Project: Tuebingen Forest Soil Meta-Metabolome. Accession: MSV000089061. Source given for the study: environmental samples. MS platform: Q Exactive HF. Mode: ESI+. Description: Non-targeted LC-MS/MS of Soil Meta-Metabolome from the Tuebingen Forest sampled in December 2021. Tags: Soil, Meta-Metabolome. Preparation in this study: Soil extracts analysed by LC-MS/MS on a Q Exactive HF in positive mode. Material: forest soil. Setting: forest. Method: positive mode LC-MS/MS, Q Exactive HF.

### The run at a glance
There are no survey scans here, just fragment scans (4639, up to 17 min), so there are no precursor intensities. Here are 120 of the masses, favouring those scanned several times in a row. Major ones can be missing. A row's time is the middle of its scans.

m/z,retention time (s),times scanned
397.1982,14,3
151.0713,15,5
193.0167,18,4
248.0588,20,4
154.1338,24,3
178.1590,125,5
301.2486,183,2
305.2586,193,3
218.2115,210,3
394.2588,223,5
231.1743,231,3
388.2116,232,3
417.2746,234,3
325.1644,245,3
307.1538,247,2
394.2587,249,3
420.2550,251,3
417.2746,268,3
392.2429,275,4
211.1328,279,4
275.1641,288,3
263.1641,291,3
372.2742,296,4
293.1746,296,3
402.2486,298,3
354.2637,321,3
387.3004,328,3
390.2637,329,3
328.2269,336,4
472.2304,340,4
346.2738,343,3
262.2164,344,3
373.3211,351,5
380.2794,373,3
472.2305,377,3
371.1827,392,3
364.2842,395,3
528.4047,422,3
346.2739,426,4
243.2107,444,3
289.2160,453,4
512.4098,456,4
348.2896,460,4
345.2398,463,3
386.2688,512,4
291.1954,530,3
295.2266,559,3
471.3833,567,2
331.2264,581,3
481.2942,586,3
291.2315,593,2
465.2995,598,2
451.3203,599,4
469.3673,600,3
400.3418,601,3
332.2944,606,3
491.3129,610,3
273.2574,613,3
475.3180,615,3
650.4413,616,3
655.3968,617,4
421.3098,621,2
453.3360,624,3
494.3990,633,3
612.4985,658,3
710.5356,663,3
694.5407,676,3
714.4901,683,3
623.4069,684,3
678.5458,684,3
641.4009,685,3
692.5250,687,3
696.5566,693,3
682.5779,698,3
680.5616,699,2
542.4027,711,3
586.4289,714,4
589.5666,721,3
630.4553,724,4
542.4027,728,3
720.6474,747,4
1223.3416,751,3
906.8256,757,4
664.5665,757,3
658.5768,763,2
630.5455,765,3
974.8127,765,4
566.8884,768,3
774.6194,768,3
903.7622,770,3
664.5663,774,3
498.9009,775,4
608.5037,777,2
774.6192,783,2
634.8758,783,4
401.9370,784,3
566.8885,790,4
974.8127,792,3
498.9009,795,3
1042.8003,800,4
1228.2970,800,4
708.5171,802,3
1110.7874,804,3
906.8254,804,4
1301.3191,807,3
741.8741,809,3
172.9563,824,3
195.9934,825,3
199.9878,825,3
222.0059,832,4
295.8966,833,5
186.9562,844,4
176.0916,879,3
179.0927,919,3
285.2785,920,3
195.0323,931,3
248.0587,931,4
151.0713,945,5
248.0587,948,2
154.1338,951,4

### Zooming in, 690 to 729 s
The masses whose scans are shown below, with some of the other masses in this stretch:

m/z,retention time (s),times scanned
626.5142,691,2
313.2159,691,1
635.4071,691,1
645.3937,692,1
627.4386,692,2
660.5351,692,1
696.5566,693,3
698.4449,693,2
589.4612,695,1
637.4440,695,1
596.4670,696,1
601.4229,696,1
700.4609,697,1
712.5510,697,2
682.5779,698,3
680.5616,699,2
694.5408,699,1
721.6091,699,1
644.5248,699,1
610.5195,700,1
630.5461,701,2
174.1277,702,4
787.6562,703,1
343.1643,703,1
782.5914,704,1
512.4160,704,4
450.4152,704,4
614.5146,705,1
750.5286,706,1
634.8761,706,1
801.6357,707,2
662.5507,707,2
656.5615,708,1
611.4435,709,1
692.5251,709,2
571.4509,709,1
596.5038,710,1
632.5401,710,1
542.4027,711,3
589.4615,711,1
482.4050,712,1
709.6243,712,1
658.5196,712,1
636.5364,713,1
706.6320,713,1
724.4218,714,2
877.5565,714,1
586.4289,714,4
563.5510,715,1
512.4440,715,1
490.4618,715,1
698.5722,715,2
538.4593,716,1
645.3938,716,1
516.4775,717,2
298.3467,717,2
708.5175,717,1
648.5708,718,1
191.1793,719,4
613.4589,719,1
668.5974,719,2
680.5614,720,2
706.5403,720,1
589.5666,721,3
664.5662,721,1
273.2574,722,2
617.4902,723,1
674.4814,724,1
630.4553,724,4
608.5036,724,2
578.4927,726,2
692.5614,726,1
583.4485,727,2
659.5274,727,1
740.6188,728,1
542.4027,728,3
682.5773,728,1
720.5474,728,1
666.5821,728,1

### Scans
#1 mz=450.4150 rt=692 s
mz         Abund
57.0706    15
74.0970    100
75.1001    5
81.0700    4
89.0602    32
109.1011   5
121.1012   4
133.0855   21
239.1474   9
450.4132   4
Best ion formula, uncertain: C25H56NO5+. Confidence 0.66.
Peaks:
450.4132 precursor
109.1011 C8H13+
81.0700 C6H9+
57.0706 C4H9+

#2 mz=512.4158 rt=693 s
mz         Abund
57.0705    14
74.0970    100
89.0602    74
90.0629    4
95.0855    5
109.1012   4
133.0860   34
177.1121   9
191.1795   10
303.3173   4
Best ion formula, uncertain: C26H58NO8+. Confidence 0.89.
Peaks:
191.1795 C14H23+
177.1121 C8H17O4+
95.0855 C7H11+
89.0602 C4H9O2+
57.0705 C4H9+

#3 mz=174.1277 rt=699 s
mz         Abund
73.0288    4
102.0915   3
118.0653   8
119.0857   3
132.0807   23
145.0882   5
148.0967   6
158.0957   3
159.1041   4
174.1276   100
Ion C12H16N+, likely [M+H]+ of C12H15N; structure open. Confidence 0.92.
Structure candidates for C12H15N [M+H]+, most likely first:
2,2,4-Trimethyl-1,2-dihydroquinoline, CC1=CC(C)(C)Nc2ccccc21: 0.28
not listed: 0.72
Peaks:
174.1276 precursor
159.1041 C11H13N+•
158.0957 C11H12N+ (CH4 lost)
132.0807 C9H10N+ (C3H6 lost)
119.0857 C9H11+ (C3H5N lost)
118.0653 C8H8N+ (C4H8 lost)

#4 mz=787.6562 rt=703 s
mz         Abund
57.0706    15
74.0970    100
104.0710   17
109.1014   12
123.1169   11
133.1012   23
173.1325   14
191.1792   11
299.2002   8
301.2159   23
Small ions: 109.1014 C8H13+, 104.0710 C4H10NO2+, 74.0970 C4H12N+. No formula scored well. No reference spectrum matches.

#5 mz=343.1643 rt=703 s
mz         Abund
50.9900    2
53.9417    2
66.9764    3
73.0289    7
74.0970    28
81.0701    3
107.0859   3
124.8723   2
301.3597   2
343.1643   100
Small ions: 107.0859 C8H11+, 81.0701 C6H9+, 74.0970 C4H12N+, 73.0289 C3H5O2+. Ranked ion formulas (unconfirmed): C19H23N2O4+ 0.20. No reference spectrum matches.

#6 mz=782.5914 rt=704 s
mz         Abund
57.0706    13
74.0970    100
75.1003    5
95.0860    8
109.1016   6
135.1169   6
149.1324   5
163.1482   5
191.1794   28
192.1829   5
Small ions: 163.1482 C12H19+, 149.1324 C11H17+, 109.1016 C8H13+, 95.0860 C7H11+, 74.0970 C4H12N+. No formula scored well. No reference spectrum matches.

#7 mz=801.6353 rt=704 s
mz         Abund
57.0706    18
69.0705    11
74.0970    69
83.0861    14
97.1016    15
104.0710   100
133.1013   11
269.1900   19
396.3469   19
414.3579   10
Small ions: 104.0710 C4H10NO2+, 97.1016 C7H13+, 83.0861 C6H11+. No formula scored well. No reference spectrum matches.

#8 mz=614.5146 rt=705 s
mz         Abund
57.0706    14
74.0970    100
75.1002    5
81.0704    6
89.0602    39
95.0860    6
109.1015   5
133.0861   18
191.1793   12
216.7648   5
Composition C39H68NO4+; not identified further. Confidence 0.99.
Peaks:
191.1793 C14H23+
109.1015 C8H13+
95.0860 C7H11+
81.0704 C6H9+
57.0706 C4H9+

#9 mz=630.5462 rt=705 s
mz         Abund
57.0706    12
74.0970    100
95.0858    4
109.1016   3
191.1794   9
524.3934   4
Best ion formula, uncertain: C40H72NO4+. Confidence 0.69.
Peaks:
191.1794 C14H23+
95.0858 C7H11+
57.0706 C4H9+

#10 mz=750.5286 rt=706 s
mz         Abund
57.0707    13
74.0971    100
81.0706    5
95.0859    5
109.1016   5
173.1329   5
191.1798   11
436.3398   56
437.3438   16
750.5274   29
Small ions: 109.1016 C8H13+, 95.0859 C7H11+. No formula scored well. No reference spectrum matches.

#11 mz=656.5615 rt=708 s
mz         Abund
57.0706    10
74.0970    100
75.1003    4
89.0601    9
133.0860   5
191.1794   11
Ranked ion formulas (unconfirmed): C42H74NO4+ 0.73. If C42H74NO4+: fragment formulas: 191.1794 C14H23+, 57.0706 C4H9+. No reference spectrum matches.

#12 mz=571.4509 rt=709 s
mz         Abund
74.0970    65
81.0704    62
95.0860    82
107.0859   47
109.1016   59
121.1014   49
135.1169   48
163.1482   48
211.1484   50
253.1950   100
Ion C40H59O2+, likely [M+H]+ of C40H58O2; structure open. Confidence 0.77.
Peaks:
253.1950 C19H25+
211.1484 C16H19+
163.1482 C12H19+
109.1016 C8H13+
107.0859 C8H11+
95.0860 C7H11+
81.0704 C6H9+

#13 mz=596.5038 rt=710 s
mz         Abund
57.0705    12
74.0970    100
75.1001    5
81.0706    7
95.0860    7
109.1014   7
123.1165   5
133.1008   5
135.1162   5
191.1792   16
Ranked ion formulas (unconfirmed): C39H66NO3+ 0.67. If C39H66NO3+: assigned product ions: 191.1792 C14H23+, 109.1014 C8H13+, 95.0860 C7H11+, 81.0706 C6H9+, 74.0970 C4H12N+, 57.0705 C4H9+. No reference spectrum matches.

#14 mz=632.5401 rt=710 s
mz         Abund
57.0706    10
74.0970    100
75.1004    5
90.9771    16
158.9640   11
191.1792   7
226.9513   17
Ranked ion formulas (unconfirmed): C43H70NO2+ 0.68. If C43H70NO2+: assigned ions: 191.1792 C14H23+, 57.0706 C4H9+. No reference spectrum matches.

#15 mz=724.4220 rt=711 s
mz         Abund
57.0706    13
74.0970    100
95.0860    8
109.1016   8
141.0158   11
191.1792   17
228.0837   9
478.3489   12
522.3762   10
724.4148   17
Small ions: 109.1016 C8H13+, 95.0860 C7H11+, 74.0970 C4H12N+. No formula scored well. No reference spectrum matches.

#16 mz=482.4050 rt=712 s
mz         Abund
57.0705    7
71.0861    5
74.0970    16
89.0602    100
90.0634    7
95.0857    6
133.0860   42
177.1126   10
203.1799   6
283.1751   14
Ion C25H56NO7+, likely [M+NH4]+ of C25H52O7; structure open. Confidence 0.91. Likely class: Organooxygen compounds.
Structure candidates for C25H52O7 [M+NH4]+, most likely first:
CCCCCCCCCCCCCOCCOCCOCCOCCOCCOCCO: 0.21
CCCCCCCCCCCC(C)OCCOCCOCCOCCOCCOCCO (in silico): 0.12
CC(C)CCCCCCCCCCOCCOCCOCCOCCOCCOCCO: 0.03
not listed: 0.64
Peaks:
283.1751 C12H27O7+
203.1799 C15H23+
95.0857 C7H11+
71.0861 C5H11+
57.0705 C4H9+

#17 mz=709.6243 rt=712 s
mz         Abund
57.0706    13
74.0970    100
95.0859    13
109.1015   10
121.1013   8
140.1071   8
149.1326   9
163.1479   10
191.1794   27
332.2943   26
Ranked ion formulas (unconfirmed): C46H81N2O3+ 0.68. The first would be C46H80N2O3 as [M+H]+. If C46H81N2O3+: fragment formulas: 332.2943 C22H38NO+, 191.1794 C14H23+, 163.1479 C12H19+, 149.1326 C11H17+, 140.1071 C8H14NO+, 109.1015 C8H13+, 95.0859 C7H11+, 74.0970 C4H12N+, 57.0706 C4H9+. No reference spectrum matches.

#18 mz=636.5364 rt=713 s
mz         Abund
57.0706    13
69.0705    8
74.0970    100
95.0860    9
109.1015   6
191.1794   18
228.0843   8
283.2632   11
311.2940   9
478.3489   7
Small ions: 109.1015 C8H13+, 95.0860 C7H11+, 74.0970 C4H12N+. Ranked ion formulas (unconfirmed): C42H70NO3+ 0.17. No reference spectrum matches.

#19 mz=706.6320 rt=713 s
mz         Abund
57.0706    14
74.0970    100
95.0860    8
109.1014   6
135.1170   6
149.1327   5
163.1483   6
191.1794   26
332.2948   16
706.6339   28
Likely the lipid Cer 42:0;O4 (C42H85NO5, [M+Na]+). This ion alone may not settle the call. Confidence 0.81.
Peaks:
706.6339 precursor
332.2948 C22H38NO+
191.1794 C14H23+
163.1483 C12H19+
149.1327 C11H17+
109.1014 C8H13+
95.0860 C7H11+
74.0970 C4H12N+
57.0706 C4H9+

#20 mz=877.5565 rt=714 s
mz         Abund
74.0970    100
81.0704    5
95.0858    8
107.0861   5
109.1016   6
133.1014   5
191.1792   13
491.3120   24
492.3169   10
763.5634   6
Small ions: 109.1016 C8H13+, 95.0858 C7H11+, 81.0704 C6H9+, 74.0970 C4H12N+. No formula scored well. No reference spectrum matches.

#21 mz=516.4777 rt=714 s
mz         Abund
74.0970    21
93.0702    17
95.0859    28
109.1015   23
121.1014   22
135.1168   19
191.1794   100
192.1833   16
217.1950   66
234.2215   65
Best ion formula, uncertain: C34H62NO2+. Confidence 0.71.
Peaks:
234.2215 C16H28N+
217.1950 C16H25+
191.1794 C14H23+
109.1015 C8H13+
95.0859 C7H11+
93.0702 C7H9+
74.0970 C4H12N+

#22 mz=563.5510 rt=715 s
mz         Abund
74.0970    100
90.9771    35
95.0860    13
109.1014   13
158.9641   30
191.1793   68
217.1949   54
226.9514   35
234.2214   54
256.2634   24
Best ion formula, uncertain: C36H71N2O2+. This spectrum alone may not be enough to confirm it. Confidence 0.55.
Peaks:
256.2634 C16H34NO+
234.2214 C16H28N+
217.1949 C16H25+
191.1793 C14H23+
109.1014 C8H13+
95.0860 C7H11+
74.0970 C4H12N+

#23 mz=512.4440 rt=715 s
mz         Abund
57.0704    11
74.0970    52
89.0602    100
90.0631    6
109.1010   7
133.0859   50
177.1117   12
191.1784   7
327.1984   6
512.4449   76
Best ion formula, uncertain: C34H58NO2+. Confidence 0.71.
Peaks:
512.4449 precursor
109.1010 C8H13+
57.0704 C4H9+

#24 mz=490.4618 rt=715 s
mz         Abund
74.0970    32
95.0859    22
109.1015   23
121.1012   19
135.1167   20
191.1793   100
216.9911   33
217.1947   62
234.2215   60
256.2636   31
Best ion formula, uncertain: C32H60NO2+. This ion alone may not settle the call. Confidence 0.76.
Peaks:
256.2636 C16H34NO+
234.2215 C16H28N+
217.1947 C16H25+
191.1793 C14H23+
109.1015 C8H13+
95.0859 C7H11+
74.0970 C4H12N+

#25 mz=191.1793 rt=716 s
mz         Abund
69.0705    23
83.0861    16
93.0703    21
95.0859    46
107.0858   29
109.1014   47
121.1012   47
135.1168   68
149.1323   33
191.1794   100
Composition C14H23+; not identified further. Possibly formed in the source. Confidence 1.00.
Peaks:
191.1794 precursor
149.1323 C11H17+ (C3H6 lost)
109.1014 C8H13+ (C6H10 lost)
107.0858 C8H11+ (C6H12 lost)
95.0859 C7H11+ (C7H12 lost)
93.0703 C7H9+ (C7H14 lost)
83.0861 C6H11+
69.0705 C5H9+

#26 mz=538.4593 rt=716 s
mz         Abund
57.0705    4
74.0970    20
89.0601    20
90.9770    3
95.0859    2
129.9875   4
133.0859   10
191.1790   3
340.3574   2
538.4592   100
Best ion formula, uncertain: C34H61NNaO2+. This ion alone may not settle the call. Confidence 0.68.
Peaks:
538.4592 precursor
340.3574 C22H46NO+
191.1790 C14H23+
95.0859 C7H11+
74.0970 C4H12N+
57.0705 C4H9+

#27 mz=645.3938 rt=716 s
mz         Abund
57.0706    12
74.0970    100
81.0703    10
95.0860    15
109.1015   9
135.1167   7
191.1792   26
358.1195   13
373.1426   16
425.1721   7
Small ions: 109.1015 C8H13+, 95.0860 C7H11+, 81.0703 C6H9+, 74.0970 C4H12N+. No formula scored well. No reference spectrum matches.

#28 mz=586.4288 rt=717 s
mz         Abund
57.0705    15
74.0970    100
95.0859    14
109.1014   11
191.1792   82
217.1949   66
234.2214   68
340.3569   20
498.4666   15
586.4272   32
Small ions: 109.1014 C8H13+, 95.0859 C7H11+, 74.0970 C4H12N+. Ranked ion formulas (unconfirmed): C30H61NNaO8+ 0.20; C36H60NO3S+ 0.10. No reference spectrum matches.

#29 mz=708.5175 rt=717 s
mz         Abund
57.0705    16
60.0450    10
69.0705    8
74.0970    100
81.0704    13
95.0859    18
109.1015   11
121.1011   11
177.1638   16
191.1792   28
Ranked ion formulas (unconfirmed): C37H75NO9P+ 0.68. The first would be C37H74NO9P as [M+H]+. If C37H75NO9P+: peaks explained: 191.1792 C14H23+, 177.1638 C13H21+, 109.1015 C8H13+, 95.0859 C7H11+, 81.0704 C6H9+, 74.0970 C4H12N+, 69.0705 C5H9+, 60.0450 C2H6NO+, 57.0705 C4H9+. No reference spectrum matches.

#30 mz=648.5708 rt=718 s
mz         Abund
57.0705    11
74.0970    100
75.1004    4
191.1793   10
Ranked ion formulas (unconfirmed): C44H74NO2+ 0.79. If C44H74NO2+: peaks explained: 191.1793 C14H23+, 57.0705 C4H9+. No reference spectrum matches.

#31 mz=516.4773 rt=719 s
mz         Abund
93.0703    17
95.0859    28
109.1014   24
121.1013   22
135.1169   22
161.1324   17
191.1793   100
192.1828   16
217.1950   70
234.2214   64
Best ion formula, uncertain: C34H62NO2+. Confidence 0.71.
Peaks:
234.2214 C16H28N+
217.1950 C16H25+
191.1793 C14H23+
161.1324 C12H17+
109.1014 C8H13+
95.0859 C7H11+
93.0703 C7H9+

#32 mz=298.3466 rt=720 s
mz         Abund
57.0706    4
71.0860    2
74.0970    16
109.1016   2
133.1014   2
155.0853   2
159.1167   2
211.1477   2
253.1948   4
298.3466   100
Composition C20H44N+; not identified further. Confidence 0.96. Likely class: Organonitrogen compounds.
Peaks:
298.3466 precursor
74.0970 C4H12N+
71.0860 C5H11+
57.0706 C4H9+

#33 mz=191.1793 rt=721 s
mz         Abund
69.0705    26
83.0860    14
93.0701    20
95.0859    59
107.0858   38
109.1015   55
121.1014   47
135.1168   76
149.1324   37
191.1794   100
Composition C14H23+; not identified further. Possibly formed in the source. Confidence 1.00.
Peaks:
191.1794 precursor
149.1324 C11H17+ (C3H6 lost)
109.1015 C8H13+ (C6H10 lost)
107.0858 C8H11+ (C6H12 lost)
95.0859 C7H11+ (C7H12 lost)
93.0701 C7H9+ (C7H14 lost)
83.0860 C6H11+
69.0705 C5H9+

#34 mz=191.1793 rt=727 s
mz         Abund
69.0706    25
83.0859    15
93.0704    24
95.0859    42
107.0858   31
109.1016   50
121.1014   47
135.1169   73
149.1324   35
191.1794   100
Composition C14H23+; not identified further. Possibly formed in the source. Confidence 1.00.
Peaks:
191.1794 precursor
149.1324 C11H17+ (C3H6 lost)
109.1016 C8H13+ (C6H10 lost)
107.0858 C8H11+ (C6H12 lost)
95.0859 C7H11+ (C7H12 lost)
93.0704 C7H9+ (C7H14 lost)
83.0859 C6H11+
69.0706 C5H9+

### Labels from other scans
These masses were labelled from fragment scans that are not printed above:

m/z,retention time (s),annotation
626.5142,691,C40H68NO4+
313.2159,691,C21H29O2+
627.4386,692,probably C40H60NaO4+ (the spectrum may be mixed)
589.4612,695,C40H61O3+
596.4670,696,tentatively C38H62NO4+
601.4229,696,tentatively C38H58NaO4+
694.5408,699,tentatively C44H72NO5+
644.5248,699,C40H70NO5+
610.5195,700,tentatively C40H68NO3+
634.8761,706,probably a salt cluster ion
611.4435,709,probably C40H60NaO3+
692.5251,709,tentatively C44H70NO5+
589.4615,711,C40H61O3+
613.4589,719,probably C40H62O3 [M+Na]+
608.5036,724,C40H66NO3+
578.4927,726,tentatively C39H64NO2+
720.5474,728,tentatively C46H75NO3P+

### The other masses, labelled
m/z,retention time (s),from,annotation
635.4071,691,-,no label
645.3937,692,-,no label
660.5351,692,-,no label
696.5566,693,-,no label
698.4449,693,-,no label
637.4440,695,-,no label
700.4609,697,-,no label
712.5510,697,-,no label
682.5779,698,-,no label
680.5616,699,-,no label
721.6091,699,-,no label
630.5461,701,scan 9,tentatively C40H72NO4+
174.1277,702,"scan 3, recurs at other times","probably C12H15N [M+H]+ (perhaps background, or a peak's tail)"
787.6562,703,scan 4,no label
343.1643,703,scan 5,no label
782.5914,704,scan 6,no label
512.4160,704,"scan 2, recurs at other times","tentatively C26H58NO8+ (perhaps background, or a peak's tail)"
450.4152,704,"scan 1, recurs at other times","tentatively C25H56NO5+ (perhaps background, or a peak's tail)"
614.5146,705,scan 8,C39H68NO4+
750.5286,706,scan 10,no label
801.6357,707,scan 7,no label
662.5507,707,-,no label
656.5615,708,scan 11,no label
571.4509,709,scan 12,probably C40H58O2 [M+H]+
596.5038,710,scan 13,no label
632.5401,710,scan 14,no label
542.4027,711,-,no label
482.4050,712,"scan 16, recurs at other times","probably C25H52O7 [M+NH4]+ (perhaps background, or a peak's tail)"
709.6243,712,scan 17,no label
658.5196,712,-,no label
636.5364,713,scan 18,no label
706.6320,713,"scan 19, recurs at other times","likely Cer 42:0;O4, C42H85NO5 [M+Na]+ (perhaps background, or a peak's tail)"
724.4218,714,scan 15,no label
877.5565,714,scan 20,no label
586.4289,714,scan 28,no label
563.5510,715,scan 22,tentatively C36H71N2O2+
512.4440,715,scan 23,tentatively C34H58NO2+
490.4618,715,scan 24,tentatively C32H60NO2+
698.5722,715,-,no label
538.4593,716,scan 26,tentatively C34H61NNaO2+
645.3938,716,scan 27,no label
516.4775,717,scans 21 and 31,tentatively C34H62NO2+
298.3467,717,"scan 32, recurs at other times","C20H44N+ (perhaps background, or a peak's tail)"
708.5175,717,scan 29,no label
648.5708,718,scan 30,no label
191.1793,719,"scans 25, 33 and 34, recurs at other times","C14H23+ (perhaps background, or a peak's tail)"
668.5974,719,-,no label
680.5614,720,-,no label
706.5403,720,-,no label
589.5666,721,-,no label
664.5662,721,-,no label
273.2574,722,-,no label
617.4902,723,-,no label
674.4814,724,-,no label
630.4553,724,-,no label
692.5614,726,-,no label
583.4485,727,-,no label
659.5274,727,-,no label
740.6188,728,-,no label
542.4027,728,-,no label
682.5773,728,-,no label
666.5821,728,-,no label